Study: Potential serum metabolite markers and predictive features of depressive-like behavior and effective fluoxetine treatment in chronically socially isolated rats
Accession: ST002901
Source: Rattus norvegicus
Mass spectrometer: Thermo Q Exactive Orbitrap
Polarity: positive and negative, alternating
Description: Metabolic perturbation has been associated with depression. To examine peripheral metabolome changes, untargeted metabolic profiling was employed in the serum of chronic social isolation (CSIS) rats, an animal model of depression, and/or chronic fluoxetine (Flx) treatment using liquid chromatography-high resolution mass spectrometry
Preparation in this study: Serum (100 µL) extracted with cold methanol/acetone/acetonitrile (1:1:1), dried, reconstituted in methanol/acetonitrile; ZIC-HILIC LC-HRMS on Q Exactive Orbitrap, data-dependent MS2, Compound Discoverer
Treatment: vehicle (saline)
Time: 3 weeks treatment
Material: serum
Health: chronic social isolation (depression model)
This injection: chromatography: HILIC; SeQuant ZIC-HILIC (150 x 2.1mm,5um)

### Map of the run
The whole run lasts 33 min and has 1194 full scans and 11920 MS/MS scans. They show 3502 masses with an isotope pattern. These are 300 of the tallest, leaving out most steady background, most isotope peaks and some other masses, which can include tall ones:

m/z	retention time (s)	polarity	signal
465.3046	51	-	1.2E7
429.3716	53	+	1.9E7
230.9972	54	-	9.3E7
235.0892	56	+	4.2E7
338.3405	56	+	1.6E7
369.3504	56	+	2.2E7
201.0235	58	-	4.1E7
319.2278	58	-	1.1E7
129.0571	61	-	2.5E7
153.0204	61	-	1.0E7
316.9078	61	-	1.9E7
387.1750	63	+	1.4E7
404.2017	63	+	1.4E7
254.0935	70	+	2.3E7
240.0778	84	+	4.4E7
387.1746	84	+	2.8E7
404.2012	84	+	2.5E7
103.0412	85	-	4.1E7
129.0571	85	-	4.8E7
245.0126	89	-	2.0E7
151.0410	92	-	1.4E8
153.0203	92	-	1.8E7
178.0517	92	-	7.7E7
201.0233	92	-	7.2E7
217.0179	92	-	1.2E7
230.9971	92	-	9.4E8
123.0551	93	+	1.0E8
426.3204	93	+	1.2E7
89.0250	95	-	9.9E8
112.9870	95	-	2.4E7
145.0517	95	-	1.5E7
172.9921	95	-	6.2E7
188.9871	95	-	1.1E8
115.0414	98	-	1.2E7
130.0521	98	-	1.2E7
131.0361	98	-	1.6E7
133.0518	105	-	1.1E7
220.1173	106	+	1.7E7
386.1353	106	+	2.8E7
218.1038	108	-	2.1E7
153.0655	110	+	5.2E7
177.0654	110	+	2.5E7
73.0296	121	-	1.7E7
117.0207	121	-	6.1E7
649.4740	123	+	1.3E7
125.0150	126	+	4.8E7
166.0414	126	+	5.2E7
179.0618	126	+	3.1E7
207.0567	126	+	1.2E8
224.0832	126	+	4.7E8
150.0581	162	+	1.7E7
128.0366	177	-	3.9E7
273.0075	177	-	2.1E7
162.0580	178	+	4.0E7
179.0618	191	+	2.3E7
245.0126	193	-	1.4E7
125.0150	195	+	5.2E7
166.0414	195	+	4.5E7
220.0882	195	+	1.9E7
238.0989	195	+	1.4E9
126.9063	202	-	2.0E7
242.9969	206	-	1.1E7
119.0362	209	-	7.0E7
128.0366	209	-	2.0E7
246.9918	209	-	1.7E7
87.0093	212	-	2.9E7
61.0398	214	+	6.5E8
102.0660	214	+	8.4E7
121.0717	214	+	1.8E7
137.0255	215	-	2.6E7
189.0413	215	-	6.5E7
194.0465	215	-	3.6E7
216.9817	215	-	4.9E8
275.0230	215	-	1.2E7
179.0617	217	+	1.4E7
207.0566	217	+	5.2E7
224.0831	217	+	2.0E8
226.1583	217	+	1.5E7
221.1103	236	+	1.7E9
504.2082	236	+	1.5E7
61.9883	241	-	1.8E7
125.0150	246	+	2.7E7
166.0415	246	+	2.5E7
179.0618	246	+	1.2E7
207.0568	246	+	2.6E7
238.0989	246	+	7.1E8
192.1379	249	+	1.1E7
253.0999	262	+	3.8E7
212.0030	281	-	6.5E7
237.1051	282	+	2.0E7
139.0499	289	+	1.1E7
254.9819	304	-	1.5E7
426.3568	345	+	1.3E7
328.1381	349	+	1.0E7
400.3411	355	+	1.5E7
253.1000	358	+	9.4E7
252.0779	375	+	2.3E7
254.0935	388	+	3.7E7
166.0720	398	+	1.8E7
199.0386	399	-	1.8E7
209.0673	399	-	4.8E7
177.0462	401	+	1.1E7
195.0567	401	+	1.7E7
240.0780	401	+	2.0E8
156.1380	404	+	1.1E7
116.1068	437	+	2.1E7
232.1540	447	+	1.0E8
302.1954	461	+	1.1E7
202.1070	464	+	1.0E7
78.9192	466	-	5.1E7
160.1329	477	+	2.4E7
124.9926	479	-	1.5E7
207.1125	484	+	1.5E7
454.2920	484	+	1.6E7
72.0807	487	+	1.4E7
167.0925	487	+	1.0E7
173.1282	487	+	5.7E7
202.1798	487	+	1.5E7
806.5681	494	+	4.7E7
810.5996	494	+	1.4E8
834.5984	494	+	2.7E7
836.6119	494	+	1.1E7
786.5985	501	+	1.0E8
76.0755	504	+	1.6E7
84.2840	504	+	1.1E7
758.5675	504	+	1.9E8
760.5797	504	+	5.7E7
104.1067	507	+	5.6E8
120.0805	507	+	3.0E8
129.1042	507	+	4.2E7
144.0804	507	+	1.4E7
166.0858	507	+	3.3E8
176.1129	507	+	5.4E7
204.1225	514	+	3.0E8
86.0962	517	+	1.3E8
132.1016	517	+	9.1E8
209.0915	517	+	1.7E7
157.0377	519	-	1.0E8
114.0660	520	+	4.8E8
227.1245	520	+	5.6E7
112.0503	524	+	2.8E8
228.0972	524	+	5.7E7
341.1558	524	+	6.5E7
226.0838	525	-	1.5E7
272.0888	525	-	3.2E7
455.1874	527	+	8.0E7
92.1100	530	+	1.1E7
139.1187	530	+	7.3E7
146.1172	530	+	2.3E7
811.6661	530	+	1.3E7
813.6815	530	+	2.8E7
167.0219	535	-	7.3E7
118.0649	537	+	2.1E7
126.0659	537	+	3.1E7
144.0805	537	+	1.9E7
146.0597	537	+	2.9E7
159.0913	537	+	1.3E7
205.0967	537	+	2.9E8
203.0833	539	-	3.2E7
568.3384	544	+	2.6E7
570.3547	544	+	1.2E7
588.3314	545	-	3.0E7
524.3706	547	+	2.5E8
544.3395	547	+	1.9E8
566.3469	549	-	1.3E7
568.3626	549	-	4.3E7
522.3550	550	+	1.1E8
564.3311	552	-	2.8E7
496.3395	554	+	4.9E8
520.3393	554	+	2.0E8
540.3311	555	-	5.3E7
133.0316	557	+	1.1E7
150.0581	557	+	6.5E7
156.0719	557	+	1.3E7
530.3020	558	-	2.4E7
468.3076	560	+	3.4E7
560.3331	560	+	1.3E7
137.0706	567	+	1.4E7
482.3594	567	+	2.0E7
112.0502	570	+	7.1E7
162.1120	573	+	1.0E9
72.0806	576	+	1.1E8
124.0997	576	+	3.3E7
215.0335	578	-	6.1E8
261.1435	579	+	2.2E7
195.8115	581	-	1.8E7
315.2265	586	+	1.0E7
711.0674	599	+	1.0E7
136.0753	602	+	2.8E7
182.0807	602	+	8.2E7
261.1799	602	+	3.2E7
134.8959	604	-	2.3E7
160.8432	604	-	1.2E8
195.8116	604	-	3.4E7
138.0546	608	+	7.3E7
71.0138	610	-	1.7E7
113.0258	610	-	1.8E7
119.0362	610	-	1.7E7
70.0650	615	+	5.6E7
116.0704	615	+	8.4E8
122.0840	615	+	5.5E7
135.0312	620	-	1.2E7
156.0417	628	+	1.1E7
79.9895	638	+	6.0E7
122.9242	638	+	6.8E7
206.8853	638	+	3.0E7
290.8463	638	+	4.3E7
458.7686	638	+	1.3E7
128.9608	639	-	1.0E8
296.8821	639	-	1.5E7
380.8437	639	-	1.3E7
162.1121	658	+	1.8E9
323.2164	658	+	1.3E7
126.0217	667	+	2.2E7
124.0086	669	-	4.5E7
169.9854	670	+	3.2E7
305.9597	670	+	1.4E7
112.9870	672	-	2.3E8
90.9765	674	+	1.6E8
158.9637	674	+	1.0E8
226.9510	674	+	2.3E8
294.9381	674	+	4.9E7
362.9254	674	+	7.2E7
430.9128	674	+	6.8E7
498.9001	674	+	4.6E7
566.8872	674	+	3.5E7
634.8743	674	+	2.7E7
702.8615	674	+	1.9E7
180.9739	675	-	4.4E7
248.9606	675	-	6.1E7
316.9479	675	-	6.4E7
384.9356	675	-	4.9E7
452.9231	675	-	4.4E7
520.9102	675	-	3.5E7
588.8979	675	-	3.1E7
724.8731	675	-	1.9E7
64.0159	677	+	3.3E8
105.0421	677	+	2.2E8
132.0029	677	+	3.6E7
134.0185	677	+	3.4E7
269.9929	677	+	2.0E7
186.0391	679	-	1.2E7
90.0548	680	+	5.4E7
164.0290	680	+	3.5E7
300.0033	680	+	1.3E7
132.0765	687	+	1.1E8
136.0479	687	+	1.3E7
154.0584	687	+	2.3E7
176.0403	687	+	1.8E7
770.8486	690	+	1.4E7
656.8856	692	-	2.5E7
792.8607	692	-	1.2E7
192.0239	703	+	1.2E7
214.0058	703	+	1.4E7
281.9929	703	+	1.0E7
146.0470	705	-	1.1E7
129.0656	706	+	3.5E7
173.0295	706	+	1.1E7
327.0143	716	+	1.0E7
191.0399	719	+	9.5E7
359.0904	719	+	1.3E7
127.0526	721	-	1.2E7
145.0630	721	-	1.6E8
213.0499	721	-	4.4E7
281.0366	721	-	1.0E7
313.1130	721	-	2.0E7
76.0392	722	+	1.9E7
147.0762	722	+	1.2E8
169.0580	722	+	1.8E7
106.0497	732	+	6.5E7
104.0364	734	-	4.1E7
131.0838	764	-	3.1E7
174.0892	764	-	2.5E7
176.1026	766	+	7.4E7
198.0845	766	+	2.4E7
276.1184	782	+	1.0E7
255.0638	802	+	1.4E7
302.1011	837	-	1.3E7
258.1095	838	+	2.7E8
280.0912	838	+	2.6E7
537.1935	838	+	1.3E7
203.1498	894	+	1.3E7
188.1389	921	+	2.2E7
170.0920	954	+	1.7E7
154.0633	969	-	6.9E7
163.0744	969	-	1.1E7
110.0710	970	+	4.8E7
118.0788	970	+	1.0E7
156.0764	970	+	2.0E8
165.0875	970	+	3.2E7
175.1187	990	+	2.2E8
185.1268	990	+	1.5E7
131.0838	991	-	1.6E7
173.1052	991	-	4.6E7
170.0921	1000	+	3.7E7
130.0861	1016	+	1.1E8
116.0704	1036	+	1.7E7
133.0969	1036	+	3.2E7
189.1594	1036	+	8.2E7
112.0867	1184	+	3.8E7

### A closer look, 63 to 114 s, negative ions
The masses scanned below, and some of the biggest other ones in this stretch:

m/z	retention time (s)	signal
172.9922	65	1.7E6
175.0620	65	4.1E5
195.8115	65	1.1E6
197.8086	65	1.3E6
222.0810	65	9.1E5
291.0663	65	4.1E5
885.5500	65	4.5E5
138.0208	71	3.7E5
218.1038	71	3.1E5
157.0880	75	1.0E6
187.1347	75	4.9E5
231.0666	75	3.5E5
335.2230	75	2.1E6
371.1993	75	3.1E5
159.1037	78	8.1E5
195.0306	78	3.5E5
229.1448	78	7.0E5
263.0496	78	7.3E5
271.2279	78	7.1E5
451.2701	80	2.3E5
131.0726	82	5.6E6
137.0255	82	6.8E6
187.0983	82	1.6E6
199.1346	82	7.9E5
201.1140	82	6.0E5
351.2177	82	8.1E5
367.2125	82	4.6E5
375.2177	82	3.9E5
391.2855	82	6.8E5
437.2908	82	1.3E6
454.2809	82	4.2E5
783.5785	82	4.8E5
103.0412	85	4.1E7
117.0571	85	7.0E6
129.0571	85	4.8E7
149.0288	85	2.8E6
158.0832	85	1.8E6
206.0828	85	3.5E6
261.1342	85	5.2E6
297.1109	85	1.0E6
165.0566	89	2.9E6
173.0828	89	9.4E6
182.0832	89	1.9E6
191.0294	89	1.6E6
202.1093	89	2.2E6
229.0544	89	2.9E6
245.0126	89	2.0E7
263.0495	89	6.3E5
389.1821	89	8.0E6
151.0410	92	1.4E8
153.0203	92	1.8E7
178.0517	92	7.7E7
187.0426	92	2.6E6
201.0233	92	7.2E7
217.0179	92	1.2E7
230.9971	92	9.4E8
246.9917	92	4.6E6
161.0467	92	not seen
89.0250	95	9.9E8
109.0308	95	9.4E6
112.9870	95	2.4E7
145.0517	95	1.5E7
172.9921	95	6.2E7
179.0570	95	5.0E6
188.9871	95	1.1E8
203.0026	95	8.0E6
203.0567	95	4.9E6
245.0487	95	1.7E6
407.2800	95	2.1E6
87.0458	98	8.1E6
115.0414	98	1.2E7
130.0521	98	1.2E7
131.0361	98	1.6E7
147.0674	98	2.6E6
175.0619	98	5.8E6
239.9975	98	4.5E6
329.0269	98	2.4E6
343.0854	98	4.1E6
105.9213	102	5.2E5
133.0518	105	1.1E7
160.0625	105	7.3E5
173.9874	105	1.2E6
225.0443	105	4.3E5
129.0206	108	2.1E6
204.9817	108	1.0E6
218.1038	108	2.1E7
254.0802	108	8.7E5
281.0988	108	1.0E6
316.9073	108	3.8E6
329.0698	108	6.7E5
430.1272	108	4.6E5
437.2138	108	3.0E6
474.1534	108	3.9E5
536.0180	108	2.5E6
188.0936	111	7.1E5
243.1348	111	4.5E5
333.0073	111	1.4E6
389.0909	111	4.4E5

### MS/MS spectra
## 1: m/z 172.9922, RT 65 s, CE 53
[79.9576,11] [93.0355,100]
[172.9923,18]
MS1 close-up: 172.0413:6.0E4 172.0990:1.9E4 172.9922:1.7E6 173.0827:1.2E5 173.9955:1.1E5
Ion C6H5O4S-, likely [M-H]- of C6H6O4S; structure open. Confidence 0.87.
Peaks: m/z 93.0355 C6H5O-; m/z 172.9923 C6H5O4S- (precursor)
Chance of each structure for C6H6O4S [M-H]-: 0.20 O-phenolsulfonic acid, O=S(=O)(O)c1ccccc1O; 0.18 Phenylsulfate, O=S(=O)(O)Oc1ccccc1; 0.09 Phenolsulfonic acid, O=S(=O)(O)c1ccc(O)cc1; 0.09 m-Phenolsulfonic acid, O=S(=O)(O)c1cccc(O)c1; 0.08 4-oxocyclohexa-1,5-diene-1-sulfonic acid, O=C1C=CC(S(=O)(=O)O)=CC1; 0.36 not listed

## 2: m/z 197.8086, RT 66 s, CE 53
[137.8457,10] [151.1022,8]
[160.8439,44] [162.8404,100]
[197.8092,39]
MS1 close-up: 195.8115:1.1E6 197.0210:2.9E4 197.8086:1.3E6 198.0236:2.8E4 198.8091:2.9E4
Reads as inorganic or metal-containing ion. Confidence 0.65.

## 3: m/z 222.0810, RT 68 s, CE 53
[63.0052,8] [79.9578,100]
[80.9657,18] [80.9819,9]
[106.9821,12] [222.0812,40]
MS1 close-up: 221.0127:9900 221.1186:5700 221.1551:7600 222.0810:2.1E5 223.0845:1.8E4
Reads as inorganic or metal-containing ion. Confidence 0.80.

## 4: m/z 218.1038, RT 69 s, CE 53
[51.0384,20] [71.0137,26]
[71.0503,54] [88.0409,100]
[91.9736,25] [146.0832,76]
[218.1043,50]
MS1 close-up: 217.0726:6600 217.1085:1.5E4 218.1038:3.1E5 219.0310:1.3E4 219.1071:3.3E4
pantothenic acid, CC(C)(CO)C(O)C(=O)NCCC(=O)O or a close isomer (C9H17NO5, [M-H]-). Confidence 0.94.
Peaks: m/z 71.0137 C3H3O2-; m/z 71.0503 C4H7O-; m/z 88.0409 C3H6NO2-; m/z 146.0832 C6H12NO3-; m/z 218.1043 C9H16NO5- (precursor)
Chance of each structure for C9H17NO5 [M-H]-: 0.47 pantothenic acid, CC(C)(CO)C(O)C(=O)NCCC(=O)O; 0.53 not listed

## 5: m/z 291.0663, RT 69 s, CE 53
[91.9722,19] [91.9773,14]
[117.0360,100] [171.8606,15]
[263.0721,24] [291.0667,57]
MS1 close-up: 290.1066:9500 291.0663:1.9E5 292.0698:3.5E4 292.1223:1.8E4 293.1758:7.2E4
Likely Polyporic acid, O=C1C(O)=C(c2ccccc2)C(=O)C(O)=C1c1ccccc1 (C18H12O4, [M-H]-).

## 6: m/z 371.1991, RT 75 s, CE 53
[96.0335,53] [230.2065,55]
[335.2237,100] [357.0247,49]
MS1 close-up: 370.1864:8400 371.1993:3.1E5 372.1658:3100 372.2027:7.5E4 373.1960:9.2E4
Ion formula probably C20H32ClO4-.

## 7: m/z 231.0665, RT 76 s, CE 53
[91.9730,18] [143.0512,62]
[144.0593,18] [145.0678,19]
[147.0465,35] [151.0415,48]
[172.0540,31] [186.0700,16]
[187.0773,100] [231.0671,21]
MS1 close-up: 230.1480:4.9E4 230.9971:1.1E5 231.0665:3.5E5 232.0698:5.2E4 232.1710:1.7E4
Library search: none. Formula: undetermined. Losses from the precursor: CO2 to 187.0773, C3H2O3 to 145.0678.

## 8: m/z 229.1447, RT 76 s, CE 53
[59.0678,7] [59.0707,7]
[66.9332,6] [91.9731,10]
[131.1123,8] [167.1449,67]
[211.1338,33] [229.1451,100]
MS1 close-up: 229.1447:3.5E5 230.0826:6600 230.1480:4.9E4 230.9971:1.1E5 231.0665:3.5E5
Ion C12H21O4-, likely [M-H]- of C12H22O4; structure open. Confidence 0.88.
Peaks: m/z 167.1449 C11H19O-; m/z 211.1338 C12H19O3-; m/z 229.1451 C12H21O4- (precursor)
Chance of each structure for C12H22O4 [M-H]-: 0.14 Dodecanedioic acid, O=C(O)CCCCCCCCCCC(=O)O; 0.86 not listed

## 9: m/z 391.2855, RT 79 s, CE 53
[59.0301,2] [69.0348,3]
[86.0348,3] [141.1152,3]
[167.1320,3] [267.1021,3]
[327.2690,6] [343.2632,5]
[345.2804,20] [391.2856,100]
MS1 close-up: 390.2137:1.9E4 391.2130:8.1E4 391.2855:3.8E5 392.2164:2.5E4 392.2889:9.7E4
Composition C24H39O4-; not identified further.

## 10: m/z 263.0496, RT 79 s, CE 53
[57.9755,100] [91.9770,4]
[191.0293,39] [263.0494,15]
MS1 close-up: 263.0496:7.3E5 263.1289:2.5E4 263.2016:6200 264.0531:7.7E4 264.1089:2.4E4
Ion C12H11N2O3S-, likely [M-H]- of C12H12N2O3S; structure open. This scan alone may not settle the call. Confidence 0.72.
Peaks: m/z 57.9755 CNS-; m/z 191.0293 C9H7N2OS-; m/z 263.0494 C12H11N2O3S- (precursor)

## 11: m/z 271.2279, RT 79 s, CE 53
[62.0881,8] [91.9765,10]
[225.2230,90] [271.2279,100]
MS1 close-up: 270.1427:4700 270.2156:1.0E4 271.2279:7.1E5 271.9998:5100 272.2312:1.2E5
Composition C16H31O3-; not identified further. Confidence 0.92. Class: Fatty Acyls.
Peaks: m/z 225.2230 C15H29O-; m/z 271.2279 C16H31O3- (precursor)

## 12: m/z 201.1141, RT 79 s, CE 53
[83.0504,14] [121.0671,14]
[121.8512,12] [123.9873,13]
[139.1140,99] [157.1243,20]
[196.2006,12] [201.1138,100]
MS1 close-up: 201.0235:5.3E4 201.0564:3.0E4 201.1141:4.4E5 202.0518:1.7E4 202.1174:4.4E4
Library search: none. Formula: undetermined. Losses from the precursor: CO2 to 157.1243.

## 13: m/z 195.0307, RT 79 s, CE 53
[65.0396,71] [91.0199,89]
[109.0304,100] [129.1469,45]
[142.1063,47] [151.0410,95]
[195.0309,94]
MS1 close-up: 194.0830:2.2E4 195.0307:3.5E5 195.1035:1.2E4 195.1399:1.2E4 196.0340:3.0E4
Ion C9H7O5-, likely [M-H]- of C9H8O5; structure open. Confidence 0.84.
Peaks: m/z 65.0396 C5H5-; m/z 109.0304 C6H5O2-; m/z 151.0410 C8H7O3-; m/z 195.0309 C9H7O5- (precursor)
Chance of each structure for C9H8O5 [M-H]-: 0.16 (3-carboxyoxyphenyl) acetate, CC(=O)Oc1cccc(OC(=O)O)c1; 0.84 not listed

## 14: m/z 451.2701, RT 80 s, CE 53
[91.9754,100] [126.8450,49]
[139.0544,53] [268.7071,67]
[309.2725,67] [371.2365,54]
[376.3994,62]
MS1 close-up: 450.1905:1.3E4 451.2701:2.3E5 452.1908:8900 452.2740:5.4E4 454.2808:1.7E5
Ion formula probably C25H39O7-. This scan alone may not settle the call. Much of the strong signal is not assigned to this ion.

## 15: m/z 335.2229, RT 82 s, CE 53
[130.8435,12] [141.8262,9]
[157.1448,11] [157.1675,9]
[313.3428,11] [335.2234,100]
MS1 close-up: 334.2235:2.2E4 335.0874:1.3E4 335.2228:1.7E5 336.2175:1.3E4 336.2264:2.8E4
Ion formula probably C20H31O4-. This scan alone may not settle the call.

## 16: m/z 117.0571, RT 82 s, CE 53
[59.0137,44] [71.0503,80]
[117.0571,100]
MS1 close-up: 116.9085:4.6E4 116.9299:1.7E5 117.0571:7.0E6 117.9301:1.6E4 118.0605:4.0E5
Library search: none. Formula: undetermined.

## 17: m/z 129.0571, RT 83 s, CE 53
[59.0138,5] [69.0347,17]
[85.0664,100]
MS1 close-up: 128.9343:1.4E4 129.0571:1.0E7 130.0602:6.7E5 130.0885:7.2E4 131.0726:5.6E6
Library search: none. Formula: undetermined.

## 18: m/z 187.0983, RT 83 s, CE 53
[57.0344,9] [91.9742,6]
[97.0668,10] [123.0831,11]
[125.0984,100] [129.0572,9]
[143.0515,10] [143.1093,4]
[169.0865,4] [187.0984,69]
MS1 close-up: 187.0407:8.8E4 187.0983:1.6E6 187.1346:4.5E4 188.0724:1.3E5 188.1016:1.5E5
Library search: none. Formula: undetermined. Losses from the precursor: CH2O2 + H2O to 123.0831.

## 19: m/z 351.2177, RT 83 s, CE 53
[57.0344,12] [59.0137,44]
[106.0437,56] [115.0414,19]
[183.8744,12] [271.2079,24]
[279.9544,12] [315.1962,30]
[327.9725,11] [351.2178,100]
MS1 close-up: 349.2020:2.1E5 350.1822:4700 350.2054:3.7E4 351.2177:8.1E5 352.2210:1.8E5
Ion formula probably C20H31O5-. Confidence 0.71. Class: Fatty Acyls.
Peaks: m/z 57.0344 C3H5O-; m/z 59.0137 C2H3O2-; m/z 106.0437 C7H6O-•; m/z 115.0414 C5H7O3-; m/z 271.2079 C19H27O-; m/z 351.2178 C20H31O5- (precursor)
Chance of each structure for C20H32O5 [M-H]-: 0.11 CCC=CCC(O)C=CC1C(O)CC(=O)C1CCCCCCC(=O)O; 0.06 CCCCCC=CCC1C(=O)CC(O)C1C=CC(O)CCCC(=O)O; 0.83 not listed

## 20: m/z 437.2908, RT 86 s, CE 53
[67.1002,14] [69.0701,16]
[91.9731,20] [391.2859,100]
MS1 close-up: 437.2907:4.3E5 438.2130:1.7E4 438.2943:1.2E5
Comes out with scan 9, and the two masses fit one molecule, C24H40O4, as [M-H]- there and [M+HCOO]- here. The ion is then C25H41O6-.
Peaks: m/z 391.2859 C24H39O4-

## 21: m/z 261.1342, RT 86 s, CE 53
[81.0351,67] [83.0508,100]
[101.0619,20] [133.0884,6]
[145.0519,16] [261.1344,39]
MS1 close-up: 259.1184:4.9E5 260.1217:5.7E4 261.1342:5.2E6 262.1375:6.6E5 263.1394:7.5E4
Ion C12H21O6-, likely [M-H]- of C12H22O6; structure open. Confidence 0.95.
Peaks: m/z 81.0351 C5H5O-; m/z 83.0508 C5H7O-; m/z 101.0619 C5H9O2-; m/z 133.0884 C6H13O3-; m/z 145.0519 C6H9O4-; m/z 261.1344 C12H21O6- (precursor)
Chance of each structure for C12H22O6 [M-H]-: 0.07 6-(2,6-dihydroxyhexoxy)-6-oxohexanoic acid, O=C(O)CCCCC(=O)OCC(O)CCCCO; 0.04 6-(2,2-diethoxyethoxy)-6-oxohexanoic acid, CCOC(COC(=O)CCCCC(=O)O)OCC; 0.04 6-[2-(2-hydroxypropoxy)propoxy]-6-oxohexanoic acid, CC(O)COC(C)COC(=O)CCCCC(=O)O; 0.85 not listed

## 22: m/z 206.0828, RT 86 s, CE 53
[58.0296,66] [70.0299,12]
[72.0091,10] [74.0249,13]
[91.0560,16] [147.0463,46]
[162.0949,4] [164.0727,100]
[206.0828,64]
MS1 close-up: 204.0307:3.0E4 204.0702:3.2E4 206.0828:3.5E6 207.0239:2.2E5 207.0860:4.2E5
Composition C11H12NO3-; not identified further. Confidence 0.98.
Peaks: m/z 58.0296 C2H4NO-; m/z 70.0299 C3H4NO-; m/z 72.0091 C2H2NO2-; m/z 74.0249 C2H4NO2-; m/z 91.0560 C7H7-; m/z 147.0463 C9H7O2-; m/z 164.0727 C9H10NO2-; m/z 206.0828 C11H12NO3- (precursor)

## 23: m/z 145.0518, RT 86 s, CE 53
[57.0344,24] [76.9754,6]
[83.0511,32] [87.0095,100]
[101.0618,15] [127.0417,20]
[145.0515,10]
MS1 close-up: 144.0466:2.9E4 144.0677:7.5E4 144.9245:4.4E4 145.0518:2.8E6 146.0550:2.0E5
Ion formula probably C6H9O4-. Confidence 0.89.
Peaks: m/z 57.0344 C3H5O-; m/z 83.0511 C5H7O-; m/z 87.0095 C3H3O3-; m/z 101.0618 C5H9O2-; m/z 145.0515 C6H9O4- (precursor)

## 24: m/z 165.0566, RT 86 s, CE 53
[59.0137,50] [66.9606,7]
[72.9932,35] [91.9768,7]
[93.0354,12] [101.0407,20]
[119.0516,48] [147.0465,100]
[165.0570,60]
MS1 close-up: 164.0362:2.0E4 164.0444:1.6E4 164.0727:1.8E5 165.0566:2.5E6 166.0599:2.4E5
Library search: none. Formula: undetermined. Losses from the precursor: H2O to 147.0465, CH2O2 to 119.0516, CH2O2 + H2O to 101.0407.

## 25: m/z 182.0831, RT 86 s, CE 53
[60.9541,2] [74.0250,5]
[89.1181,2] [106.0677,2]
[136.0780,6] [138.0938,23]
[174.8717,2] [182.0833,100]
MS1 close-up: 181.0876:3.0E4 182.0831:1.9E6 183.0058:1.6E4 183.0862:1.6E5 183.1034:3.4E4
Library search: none. Formula: undetermined. Losses from the precursor: CO2 to 138.0938, CH2O2 to 136.0780.

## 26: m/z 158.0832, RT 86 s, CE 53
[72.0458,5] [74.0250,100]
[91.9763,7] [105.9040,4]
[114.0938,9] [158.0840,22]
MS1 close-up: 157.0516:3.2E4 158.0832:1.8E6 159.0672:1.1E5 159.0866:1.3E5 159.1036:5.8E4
Ion formula probably C7H12NO3-. Confidence 0.84.
Peaks: m/z 72.0458 C3H6NO-; m/z 74.0250 C2H4NO2-; m/z 158.0840 C7H12NO3- (precursor)

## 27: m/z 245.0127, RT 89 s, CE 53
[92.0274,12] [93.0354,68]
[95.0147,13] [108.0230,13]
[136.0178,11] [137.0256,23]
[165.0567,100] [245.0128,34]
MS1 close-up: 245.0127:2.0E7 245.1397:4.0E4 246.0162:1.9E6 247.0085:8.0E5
Ion C9H9O6S-, likely [M-H]- of C9H10O6S; structure open. Confidence 1.00. Class: Benzene and substituted derivatives.
Peaks: m/z 92.0274 C6H4O-•; m/z 93.0354 C6H5O-; m/z 95.0147 C5H3O2-; m/z 108.0230 C6H4O2-•; m/z 136.0178 C7H4O3-•; m/z 137.0256 C7H5O3-; m/z 165.0567 C9H9O3-; m/z 245.0128 C9H9O6S- (precursor)
Chance of each structure for C9H10O6S [M-H]-: 0.57 ethyl 4-hydroxybenzoate sulfate, CCOC(=O)c1ccc(OS(=O)(=O)O)cc1; 0.43 not listed

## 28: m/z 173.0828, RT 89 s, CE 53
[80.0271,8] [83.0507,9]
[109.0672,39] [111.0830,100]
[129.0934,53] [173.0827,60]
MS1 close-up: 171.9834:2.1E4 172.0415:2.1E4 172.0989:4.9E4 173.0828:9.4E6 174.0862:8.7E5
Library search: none. Formula: undetermined. Losses from the precursor: CO2 to 129.0934, CH2O2 + H2O to 109.0672.

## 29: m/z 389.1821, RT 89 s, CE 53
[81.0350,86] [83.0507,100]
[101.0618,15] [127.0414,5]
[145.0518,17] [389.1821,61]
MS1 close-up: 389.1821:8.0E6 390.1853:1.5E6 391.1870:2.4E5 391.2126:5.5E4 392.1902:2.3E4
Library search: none. Candidate ion formulas, none certain: C19H25N4O5-, score 0.81. Top candidate: [M-H]- of C19H26N4O5. Assuming C19H25N4O5-: assigned product ions: 127.0414 C6H7O3-, 101.0618 C5H9O2-, 83.0507 C5H7O-, 81.0350 C5H5O-.

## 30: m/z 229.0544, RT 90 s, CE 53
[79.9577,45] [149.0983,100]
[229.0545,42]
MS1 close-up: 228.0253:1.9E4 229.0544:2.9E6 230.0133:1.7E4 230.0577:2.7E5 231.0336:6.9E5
Ion C10H13O4S-, likely [M-H]- of C10H14O4S; structure open. Confidence 1.00.
Peaks: m/z 149.0983 C10H13O-; m/z 229.0545 C10H13O4S- (precursor)
Chance of each structure for C10H14O4S [M-H]-: 0.07 thymol sulfate, Cc1ccc(C(C)C)c(OS(=O)(=O)O)c1; 0.03 (4-tert-butylphenyl) hydrogen sulfate, CC(C)(C)c1ccc(OS(=O)(=O)O)cc1 (in silico); 0.90 not listed

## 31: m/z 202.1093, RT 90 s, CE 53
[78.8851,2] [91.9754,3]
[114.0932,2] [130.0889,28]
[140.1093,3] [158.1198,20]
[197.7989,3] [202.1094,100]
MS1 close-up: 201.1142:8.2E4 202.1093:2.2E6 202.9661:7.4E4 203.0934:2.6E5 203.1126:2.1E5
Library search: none. Formula: undetermined. Losses from the precursor: CO2 to 158.1198.

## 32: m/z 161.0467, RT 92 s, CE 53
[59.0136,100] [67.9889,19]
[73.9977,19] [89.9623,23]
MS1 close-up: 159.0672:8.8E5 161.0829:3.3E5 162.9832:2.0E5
Ion formula probably C7H5N4O-. Confidence 0.52.
Chance of each structure for C7H6N4O [M-H]-: 0.26 Carbonyldiimidazole, O=C(n1ccnc1)n1ccnc1; 0.74 not listed

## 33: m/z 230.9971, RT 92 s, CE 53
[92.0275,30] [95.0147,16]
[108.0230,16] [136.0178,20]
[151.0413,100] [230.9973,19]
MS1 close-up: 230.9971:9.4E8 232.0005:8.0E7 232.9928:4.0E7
Ion formula probably C8H7O6S-. Confidence 0.89.
Peaks: m/z 92.0275 C6H4O-•; m/z 95.0147 C5H3O2-; m/z 108.0230 C6H4O2-•; m/z 136.0178 C7H4O3-•; m/z 151.0413 C8H7O3-; m/z 230.9973 C8H7O6S- (precursor)
Chance of each structure for C8H8O6S [M-H]-: 0.22 methyl-4-hydroxybenzoate O-sulfate, COC(=O)c1ccc(OS(=O)(=O)O)cc1; 0.04 Vanillin-4-sulfate, COc1cc(C=O)ccc1OS(=O)(=O)O; 0.74 not listed

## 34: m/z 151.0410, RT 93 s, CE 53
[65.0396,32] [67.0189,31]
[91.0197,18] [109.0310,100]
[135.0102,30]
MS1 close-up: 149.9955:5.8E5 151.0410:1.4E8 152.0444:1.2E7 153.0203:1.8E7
Appears at about the same time as scan 33, which has this ion among its fragments, so it may be a piece formed before the scan. Going by this scan only: Composition C8H7O3-; not identified further.

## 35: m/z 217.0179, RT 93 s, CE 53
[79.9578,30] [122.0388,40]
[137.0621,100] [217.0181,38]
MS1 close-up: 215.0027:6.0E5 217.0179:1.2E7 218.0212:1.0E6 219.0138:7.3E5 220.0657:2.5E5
Ion C8H9O5S-, likely [M-H]- of C8H10O5S; structure open. Confidence 0.87.
Peaks: m/z 137.0621 C8H9O2-; m/z 217.0181 C8H9O5S- (precursor)
Chance of each structure for C8H10O5S [M-H]-: 0.30 2-methoxy-4-methylphenol sulfate, COc1cc(C)ccc1OS(=O)(=O)O; 0.70 not listed

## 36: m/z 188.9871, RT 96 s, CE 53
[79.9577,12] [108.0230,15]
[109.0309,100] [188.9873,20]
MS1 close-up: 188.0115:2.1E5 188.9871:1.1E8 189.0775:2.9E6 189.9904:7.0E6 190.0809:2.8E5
Ion C6H5O5S-, likely [M-H]- of C6H6O5S; structure open.

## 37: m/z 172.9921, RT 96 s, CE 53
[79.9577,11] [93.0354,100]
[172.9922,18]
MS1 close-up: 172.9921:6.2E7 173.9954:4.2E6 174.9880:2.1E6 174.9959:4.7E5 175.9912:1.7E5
Ion C6H5O4S-, likely [M-H]- of C6H6O4S; structure open. Confidence 0.87.
Peaks: m/z 93.0354 C6H5O-; m/z 172.9922 C6H5O4S- (precursor)
Chance of each structure for C6H6O4S [M-H]-: 0.20 O-phenolsulfonic acid, O=S(=O)(O)c1ccccc1O; 0.18 Phenylsulfate, O=S(=O)(O)Oc1ccccc1; 0.09 Phenolsulfonic acid, O=S(=O)(O)c1ccc(O)cc1; 0.09 m-Phenolsulfonic acid, O=S(=O)(O)c1cccc(O)c1; 0.08 4-oxocyclohexa-1,5-diene-1-sulfonic acid, O=C1C=CC(S(=O)(=O)O)=CC1; 0.36 not listed

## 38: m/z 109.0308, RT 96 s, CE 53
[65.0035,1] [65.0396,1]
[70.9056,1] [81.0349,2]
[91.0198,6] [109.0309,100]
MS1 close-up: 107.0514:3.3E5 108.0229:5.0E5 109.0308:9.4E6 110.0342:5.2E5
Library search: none. Formula: undetermined. Losses from the precursor: H2O to 91.0198.

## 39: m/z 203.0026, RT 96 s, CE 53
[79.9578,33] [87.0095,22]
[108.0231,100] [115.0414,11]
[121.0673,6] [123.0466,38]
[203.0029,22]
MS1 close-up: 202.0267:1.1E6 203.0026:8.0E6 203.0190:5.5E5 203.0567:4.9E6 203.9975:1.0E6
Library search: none. Formula: undetermined. Losses from the precursor: SO3 to 123.0466.

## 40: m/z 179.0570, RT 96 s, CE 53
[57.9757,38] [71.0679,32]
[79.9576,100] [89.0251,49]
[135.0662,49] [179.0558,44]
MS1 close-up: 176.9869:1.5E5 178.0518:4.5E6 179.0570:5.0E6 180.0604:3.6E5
Ion formula probably C7H7N4O2-. Much of the strong signal is not assigned to this ion.

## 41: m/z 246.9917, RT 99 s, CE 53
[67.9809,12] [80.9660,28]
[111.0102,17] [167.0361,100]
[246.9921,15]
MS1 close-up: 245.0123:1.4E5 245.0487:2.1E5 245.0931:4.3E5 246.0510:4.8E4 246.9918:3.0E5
Ion C8H7O7S-, likely [M-H]- of C8H8O7S; structure open. Confidence 0.89. Class: Benzene and substituted derivatives. This scan alone may not settle the call.
Peaks: m/z 80.9660 HO3S-; m/z 167.0361 C8H7O4-; m/z 246.9921 C8H7O7S- (precursor)
Chance of each structure for C8H8O7S [M-H]-: 0.10 COC(=O)c1ccc(O)c(OS(=O)(=O)O)c1 (in silico); 0.07 COC(=O)c1ccc(OS(=O)(=O)O)c(O)c1 (in silico); 0.83 not listed

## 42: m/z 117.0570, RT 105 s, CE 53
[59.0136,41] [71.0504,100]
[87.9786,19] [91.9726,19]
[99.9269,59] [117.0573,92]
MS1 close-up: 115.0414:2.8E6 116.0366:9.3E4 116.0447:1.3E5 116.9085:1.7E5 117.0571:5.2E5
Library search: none. Formula: undetermined.

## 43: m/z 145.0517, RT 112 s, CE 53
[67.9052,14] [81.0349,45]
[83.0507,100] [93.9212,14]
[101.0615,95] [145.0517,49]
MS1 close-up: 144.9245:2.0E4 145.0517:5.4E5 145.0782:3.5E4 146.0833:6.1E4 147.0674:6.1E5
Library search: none. Formula: undetermined. Losses from the precursor: CO2 to 101.0615.

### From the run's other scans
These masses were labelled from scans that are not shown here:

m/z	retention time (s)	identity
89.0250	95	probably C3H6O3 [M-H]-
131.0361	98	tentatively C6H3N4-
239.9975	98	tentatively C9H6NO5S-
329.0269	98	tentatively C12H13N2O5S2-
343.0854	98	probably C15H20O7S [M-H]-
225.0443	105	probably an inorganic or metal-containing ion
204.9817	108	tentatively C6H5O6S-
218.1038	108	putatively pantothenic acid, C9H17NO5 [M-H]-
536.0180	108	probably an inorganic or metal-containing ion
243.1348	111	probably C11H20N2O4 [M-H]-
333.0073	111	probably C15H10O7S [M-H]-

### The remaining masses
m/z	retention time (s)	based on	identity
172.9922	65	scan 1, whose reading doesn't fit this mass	not assigned
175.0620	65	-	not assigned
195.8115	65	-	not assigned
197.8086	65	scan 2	probably an inorganic or metal-containing ion
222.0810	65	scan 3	probably an inorganic or metal-containing ion
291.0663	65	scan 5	likely Polyporic acid, C18H12O4 [M-H]-
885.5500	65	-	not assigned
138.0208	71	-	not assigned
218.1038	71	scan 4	pantothenic acid or an isomer, C9H17NO5 [M-H]-
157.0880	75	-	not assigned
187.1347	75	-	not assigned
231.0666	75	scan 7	not assigned
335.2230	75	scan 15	tentatively C20H31O4-
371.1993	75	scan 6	tentatively C20H32ClO4-
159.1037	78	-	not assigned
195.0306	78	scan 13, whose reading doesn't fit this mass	not assigned
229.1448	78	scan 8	probably C12H22O4 [M-H]-
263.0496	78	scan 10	probably C12H12N2O3S [M-H]-
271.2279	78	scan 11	C16H31O3-
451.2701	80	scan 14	tentatively C25H39O7- (the spectrum may be mixed)
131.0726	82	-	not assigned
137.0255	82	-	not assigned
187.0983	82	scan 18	not assigned
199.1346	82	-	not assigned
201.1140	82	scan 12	not assigned
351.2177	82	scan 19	tentatively C20H31O5-
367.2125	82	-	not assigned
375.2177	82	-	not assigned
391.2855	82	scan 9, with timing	probably [M-H]- of the molecule that gives 437.2908 (tentatively C24H40O4)
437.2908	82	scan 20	tentatively C25H41O6-, which with 391.2855, 454.2809 and 783.5785 fits [M+HCOO]- of C24H40O4
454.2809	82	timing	probably [M+NO3]- of the molecule that gives 437.2908 (tentatively C24H40O4)
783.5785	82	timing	probably [2M-H]- of the molecule that gives 437.2908 (tentatively C24H40O4)
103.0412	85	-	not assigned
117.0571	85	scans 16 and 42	not assigned
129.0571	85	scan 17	not assigned
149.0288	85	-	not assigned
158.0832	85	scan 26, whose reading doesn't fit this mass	not assigned
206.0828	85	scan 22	C11H12NO3-
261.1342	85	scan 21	probably C12H22O6 [M-H]-
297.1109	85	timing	probably [M+Cl]- of the molecule that gives 261.1342 (C12H22O6)
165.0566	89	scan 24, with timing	probably an in-source fragment of the molecule that gives 245.0126 (C9H10O6S)
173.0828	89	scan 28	not assigned
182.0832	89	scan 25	not assigned
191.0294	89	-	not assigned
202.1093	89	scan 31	not assigned
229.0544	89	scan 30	probably C10H14O4S [M-H]-
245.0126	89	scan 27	probably C9H10O6S [M-H]-
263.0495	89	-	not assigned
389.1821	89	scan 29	not assigned
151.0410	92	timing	probably an in-source fragment of the molecule that gives 230.9971 (tentatively C8H7O6S-)
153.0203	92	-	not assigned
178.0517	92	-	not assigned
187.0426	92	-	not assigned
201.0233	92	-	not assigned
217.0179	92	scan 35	probably C8H10O5S [M-H]-
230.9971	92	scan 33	tentatively C8H7O6S-
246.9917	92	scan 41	probably C8H8O7S [M-H]-
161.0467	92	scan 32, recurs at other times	tentatively C7H5N4O- (not in the survey scan, so doubtful) (perhaps background, or a peak's tail)
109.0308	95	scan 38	not assigned
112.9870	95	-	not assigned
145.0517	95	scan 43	not assigned
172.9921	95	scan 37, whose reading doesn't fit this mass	not assigned
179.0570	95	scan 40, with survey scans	probably an isotope peak of 178.0517, and not the ion that its scan alone suggests
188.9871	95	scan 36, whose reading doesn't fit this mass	not assigned
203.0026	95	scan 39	not assigned
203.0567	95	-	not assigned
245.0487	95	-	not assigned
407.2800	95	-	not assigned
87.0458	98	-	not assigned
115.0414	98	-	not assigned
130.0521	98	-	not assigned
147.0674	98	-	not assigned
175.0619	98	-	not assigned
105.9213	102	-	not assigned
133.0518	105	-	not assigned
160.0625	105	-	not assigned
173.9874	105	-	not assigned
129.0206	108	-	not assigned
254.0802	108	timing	probably [M+Cl]- of the molecule that gives 218.1038 (putatively pantothenic acid)
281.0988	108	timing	probably [M+NO3]- of the molecule that gives 218.1038 (putatively pantothenic acid)
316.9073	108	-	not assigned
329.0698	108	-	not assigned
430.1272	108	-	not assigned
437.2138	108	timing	probably [2M-H]- of the molecule that gives 218.1038 (putatively pantothenic acid)
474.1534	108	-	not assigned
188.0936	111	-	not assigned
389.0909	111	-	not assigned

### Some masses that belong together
- At 82 s, 4 masses probably come from one molecule, C24H40O4: 437.2908 [M+HCOO]-, 391.2855 [M-H]-, 454.2809 [M+NO3]- and 783.5785 [2M-H]-.
- At 85 s, 2 masses probably come from one molecule, C12H22O6: 261.1342 [M-H]- and 297.1109 [M+Cl]-.
- At 89 s, 2 masses probably come from one molecule, C9H10O6S: 245.0126 [M-H]- and 165.0566 fragment.
- At 108 s, 4 masses probably come from one molecule, putatively pantothenic acid (C9H17NO5): 218.1038 [M-H]-, 254.0802 [M+Cl]-, 281.0988 [M+NO3]- and 437.2138 [2M-H]-.